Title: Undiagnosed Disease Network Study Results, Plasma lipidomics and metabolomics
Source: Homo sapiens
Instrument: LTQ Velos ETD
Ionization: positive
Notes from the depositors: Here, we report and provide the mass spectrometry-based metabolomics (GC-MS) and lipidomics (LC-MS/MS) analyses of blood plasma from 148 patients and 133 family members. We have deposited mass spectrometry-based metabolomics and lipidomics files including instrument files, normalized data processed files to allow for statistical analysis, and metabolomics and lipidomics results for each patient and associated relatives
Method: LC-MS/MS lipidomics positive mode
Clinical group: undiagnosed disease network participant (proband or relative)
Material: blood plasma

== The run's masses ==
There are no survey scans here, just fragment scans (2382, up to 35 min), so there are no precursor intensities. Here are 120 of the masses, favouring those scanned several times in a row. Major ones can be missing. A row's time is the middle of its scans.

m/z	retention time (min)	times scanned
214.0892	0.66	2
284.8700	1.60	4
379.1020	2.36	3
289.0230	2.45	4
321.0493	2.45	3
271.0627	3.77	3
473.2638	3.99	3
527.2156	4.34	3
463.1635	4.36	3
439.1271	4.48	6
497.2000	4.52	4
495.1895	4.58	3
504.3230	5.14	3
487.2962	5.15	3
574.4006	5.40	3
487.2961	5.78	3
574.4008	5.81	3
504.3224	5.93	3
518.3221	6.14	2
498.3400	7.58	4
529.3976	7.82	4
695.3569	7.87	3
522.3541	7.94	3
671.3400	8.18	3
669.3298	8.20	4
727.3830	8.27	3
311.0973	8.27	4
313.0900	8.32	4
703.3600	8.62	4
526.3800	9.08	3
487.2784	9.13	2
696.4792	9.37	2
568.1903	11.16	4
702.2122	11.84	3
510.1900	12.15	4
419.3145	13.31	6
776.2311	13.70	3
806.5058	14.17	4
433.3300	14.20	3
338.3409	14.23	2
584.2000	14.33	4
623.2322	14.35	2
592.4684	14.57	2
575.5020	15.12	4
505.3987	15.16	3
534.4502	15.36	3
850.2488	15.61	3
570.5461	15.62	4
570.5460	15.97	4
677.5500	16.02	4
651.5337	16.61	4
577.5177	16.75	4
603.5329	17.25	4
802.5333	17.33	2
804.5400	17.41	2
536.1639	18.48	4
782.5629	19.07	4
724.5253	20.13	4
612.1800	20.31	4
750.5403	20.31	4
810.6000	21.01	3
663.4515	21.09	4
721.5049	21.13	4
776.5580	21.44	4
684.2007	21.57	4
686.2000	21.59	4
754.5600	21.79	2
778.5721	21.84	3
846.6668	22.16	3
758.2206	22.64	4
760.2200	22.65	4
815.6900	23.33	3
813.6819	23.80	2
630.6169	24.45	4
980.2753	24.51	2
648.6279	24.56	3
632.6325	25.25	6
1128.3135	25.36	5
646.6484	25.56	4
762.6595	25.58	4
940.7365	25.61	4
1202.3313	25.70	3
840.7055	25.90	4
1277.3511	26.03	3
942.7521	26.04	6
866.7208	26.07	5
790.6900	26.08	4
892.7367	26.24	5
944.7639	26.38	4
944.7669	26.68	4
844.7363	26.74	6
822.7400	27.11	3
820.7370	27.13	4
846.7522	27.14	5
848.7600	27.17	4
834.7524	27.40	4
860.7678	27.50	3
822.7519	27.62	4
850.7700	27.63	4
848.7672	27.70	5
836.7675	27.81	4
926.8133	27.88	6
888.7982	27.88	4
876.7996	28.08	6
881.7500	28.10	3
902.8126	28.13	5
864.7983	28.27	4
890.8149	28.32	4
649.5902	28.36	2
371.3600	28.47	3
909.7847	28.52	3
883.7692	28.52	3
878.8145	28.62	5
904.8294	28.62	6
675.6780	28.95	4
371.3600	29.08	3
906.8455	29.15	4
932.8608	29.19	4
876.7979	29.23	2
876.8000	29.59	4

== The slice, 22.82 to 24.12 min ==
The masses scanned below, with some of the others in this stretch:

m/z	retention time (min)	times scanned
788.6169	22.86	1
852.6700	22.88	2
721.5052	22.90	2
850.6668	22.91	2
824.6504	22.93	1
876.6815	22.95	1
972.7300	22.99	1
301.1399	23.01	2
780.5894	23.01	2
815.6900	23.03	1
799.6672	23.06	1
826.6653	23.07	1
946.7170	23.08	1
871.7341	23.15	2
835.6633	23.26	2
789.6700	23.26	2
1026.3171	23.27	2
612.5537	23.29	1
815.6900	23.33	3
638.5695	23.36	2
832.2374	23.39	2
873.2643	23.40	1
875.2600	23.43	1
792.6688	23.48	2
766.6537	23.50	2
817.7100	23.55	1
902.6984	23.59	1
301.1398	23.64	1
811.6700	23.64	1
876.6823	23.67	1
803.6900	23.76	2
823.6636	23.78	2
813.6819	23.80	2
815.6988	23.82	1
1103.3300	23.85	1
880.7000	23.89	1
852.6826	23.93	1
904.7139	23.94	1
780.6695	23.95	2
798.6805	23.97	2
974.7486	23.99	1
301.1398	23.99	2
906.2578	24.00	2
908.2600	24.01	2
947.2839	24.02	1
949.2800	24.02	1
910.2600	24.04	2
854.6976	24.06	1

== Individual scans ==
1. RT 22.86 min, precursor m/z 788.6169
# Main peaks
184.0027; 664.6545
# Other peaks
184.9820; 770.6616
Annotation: Best ion formula, uncertain: C44H87NO8P+. A better scan would help confirm this.

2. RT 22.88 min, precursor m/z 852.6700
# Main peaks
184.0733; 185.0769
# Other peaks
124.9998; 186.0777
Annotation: Probably PC O-42:5, C50H92NO7P, as [M+H]+. The selected precursor is its M+2 isotope peak. (p = 0.74)

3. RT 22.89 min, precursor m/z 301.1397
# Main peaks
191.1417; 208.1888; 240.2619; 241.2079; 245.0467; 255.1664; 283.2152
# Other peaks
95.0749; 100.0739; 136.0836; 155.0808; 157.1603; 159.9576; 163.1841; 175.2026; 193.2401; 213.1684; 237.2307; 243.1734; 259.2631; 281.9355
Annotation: Best ion formula, uncertain: C16H22NaO4+. A better scan would help confirm this.

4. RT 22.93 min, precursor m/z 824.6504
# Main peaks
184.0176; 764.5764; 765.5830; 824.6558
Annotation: Best ion formula, uncertain: C48H91NO7P+. A better scan would help confirm this.

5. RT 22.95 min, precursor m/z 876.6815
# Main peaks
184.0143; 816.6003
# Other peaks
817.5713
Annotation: Best ion formula, uncertain: C52H95NO7P+. A better scan would help confirm this. (p = 0.79).
Annotated peaks: m/z 816.6003 C49H85O7P+•

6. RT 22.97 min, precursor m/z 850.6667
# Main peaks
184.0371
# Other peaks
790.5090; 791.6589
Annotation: Best ion formula, uncertain: C50H93NO7P+. (p = 0.64).
Annotated peaks: m/z 184.0371 C4H11NO5P+

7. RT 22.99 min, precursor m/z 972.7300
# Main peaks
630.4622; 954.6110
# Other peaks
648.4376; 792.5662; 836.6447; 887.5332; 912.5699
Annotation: Best ion formula, uncertain: C54H102NO13+. A better scan would help confirm this.

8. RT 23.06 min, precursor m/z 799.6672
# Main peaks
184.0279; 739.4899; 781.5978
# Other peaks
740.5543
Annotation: Ion C46H92N2O6P+, likely [M+H]+ of C46H91N2O6P; structure open. A better scan would help confirm this. (p = 0.78).
Annotated peaks: m/z 184.0279 C8H9O3P+•

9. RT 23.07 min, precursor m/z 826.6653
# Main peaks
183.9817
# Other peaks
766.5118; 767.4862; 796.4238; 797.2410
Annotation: Best ion formula, uncertain: C48H93NO7P+. A better scan would help confirm this. Much of the strong signal is not assigned to this ion.

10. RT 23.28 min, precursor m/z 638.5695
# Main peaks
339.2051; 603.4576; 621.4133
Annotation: Ion formula C39H76NO5+; adduct and structure open. A better scan would help confirm this. Much of the strong signal is not assigned to this ion.

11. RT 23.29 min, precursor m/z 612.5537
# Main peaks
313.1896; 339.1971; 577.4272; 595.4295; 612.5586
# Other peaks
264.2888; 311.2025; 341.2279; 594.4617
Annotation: Best ion formula, uncertain: C37H74NO5+. A better scan would help confirm this. Much of the strong signal is not assigned to this ion.

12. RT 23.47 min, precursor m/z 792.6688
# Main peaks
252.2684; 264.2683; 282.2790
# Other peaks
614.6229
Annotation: Probably HexCer 42:2;O2, C48H91NO8, as [M+H-H2O]+. (p = 0.82).
Annotated peaks: m/z 614.6229 C42H80NO+; m/z 282.2790 C18H36NO+; m/z 264.2683 C18H34N+; m/z 252.2684 C17H34N+

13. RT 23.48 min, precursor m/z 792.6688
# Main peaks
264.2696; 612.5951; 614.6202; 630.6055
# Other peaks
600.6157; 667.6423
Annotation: Best ion formula, uncertain: C48H90NO7+. A better scan would help confirm this.

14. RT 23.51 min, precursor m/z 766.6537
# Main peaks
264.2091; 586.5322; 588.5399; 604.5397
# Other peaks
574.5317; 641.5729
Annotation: Probably HexCer 40:1;O2, C46H89NO8, as [M+H-H2O]+. A better scan would help confirm this. (p = 0.74).
Annotated peaks: m/z 641.5729 C39H77O6+; m/z 604.5397 C39H72O4+•; m/z 586.5322 C39H70O3+•; m/z 264.2091 C17H28O2+•

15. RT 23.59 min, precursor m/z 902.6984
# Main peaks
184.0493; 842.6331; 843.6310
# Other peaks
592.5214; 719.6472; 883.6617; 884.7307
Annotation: Best ion formula, uncertain: C54H97NO7P+. A better scan would help confirm this. (p = 0.79)

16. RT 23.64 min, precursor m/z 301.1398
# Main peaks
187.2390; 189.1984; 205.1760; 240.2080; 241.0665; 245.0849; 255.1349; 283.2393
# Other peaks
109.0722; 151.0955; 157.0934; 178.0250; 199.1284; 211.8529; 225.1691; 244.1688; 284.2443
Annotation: Ion formula C16H22NaO4+; adduct and structure open. Another ion of the same compound would help confirm this.

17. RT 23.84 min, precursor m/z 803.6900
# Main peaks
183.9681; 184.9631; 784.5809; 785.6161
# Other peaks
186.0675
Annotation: Best ion formula, uncertain: C46H94N2O6P+. The selected precursor is its M+2 isotope peak.

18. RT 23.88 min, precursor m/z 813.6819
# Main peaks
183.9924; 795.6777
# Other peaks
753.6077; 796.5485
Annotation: Tentatively the lipid SM 42:2;O2 (C47H93N2O6P, [M+H]+). (p = 0.57).
Annotated peaks: m/z 183.9924 C7H5O4P+•

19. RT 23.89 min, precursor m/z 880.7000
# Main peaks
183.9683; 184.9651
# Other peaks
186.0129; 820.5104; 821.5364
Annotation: Best ion formula, uncertain: C52H97NO7P+. The selected precursor is its M+2 isotope peak.

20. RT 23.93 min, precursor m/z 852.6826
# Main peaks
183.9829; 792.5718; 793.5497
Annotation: Best ion formula, uncertain: C50H95NO7P+. A better scan would help confirm this. Much of the strong signal is not assigned to this ion.

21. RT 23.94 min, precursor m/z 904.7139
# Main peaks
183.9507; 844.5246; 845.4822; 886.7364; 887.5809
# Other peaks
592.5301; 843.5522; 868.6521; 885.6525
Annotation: Best ion formula, uncertain: C54H99NO7P+. A better scan would help confirm this. Much of the strong signal is not assigned to this ion.

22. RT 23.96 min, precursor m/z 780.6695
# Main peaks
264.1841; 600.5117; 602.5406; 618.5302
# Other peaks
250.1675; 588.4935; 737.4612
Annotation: Ion formula C47H90NO7+; adduct and structure open. A better scan would help confirm this. Much of the strong signal is not assigned to this ion.

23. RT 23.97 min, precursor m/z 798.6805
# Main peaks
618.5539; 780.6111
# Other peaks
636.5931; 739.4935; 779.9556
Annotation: Ion formula C47H92NO8+; adduct and structure open. A better scan would help confirm this.

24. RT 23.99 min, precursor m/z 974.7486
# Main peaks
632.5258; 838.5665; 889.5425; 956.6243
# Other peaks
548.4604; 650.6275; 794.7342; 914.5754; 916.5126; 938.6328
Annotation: Best ion formula, uncertain: C54H104NO13+. A better scan would help confirm this. Much of the strong signal is not assigned to this ion.

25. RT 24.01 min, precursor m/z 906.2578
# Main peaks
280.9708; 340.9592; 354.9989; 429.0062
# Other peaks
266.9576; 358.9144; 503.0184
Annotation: Reads as siloxane background ion. A better scan would help confirm this. (p = 0.93)

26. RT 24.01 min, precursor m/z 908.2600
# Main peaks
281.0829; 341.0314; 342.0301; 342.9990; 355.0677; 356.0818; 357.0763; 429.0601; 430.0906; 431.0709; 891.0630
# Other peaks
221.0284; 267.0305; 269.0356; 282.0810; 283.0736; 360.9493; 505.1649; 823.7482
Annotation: Reads as siloxane background ion. A better scan would help confirm this. (p = 0.93)

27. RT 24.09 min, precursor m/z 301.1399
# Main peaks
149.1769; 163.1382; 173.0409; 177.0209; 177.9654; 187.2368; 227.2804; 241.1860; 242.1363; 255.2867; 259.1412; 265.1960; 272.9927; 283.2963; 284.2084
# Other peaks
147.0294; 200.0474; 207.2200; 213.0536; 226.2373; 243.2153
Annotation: Ion formula C16H22NaO4+; adduct and structure open. Another ion of the same compound would help confirm this.

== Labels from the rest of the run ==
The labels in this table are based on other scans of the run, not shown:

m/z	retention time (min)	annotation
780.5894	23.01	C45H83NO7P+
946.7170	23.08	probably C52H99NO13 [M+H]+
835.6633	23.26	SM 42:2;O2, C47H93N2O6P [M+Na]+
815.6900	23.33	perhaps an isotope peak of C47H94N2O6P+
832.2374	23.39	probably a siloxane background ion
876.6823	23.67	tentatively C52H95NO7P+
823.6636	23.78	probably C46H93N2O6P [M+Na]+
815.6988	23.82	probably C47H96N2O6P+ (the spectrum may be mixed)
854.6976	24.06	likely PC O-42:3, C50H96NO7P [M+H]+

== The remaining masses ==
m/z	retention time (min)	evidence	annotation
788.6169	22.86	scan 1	tentatively C44H87NO8P+
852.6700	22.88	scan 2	perhaps an isotope peak of C50H93NO7P+
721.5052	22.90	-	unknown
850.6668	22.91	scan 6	tentatively C50H93NO7P+
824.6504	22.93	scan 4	tentatively C48H91NO7P+
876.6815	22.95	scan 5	tentatively C52H95NO7P+
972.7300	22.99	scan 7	tentatively C54H102NO13+
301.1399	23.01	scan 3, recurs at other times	tentatively C16H22NaO4+ (perhaps background, or a peak's tail)
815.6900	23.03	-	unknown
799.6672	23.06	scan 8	probably C46H91N2O6P [M+H]+
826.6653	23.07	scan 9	tentatively C48H93NO7P+ (the spectrum may be mixed)
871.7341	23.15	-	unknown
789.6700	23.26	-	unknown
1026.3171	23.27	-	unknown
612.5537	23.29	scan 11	tentatively C37H74NO5+ (the spectrum may be mixed)
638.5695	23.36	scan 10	probably C39H76NO5+ (the spectrum may be mixed)
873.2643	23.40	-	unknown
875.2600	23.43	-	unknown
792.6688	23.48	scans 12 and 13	likely HexCer 42:2;O2, C48H91NO8 [M+H-H2O]+
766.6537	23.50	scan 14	likely HexCer 40:1;O2, C46H89NO8 [M+H-H2O]+
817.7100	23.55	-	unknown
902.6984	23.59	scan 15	tentatively C54H97NO7P+
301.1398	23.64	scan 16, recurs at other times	probably C16H22NaO4+ (perhaps background, or a peak's tail)
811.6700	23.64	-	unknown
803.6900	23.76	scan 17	perhaps an isotope peak of C46H94N2O6P+
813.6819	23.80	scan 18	tentatively SM 42:2;O2, C47H93N2O6P [M+H]+
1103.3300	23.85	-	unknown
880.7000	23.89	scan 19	perhaps an isotope peak of C52H97NO7P+
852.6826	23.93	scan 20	tentatively C50H95NO7P+ (the spectrum may be mixed)
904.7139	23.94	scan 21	tentatively C54H99NO7P+ (the spectrum may be mixed)
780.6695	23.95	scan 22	probably C47H90NO7+ (the spectrum may be mixed)
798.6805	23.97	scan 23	probably C47H92NO8+
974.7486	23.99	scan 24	tentatively C54H104NO13+ (the spectrum may be mixed)
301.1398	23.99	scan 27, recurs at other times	probably C16H22NaO4+ (perhaps background, or a peak's tail)
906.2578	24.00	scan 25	probably a siloxane background ion
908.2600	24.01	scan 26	probably a siloxane background ion
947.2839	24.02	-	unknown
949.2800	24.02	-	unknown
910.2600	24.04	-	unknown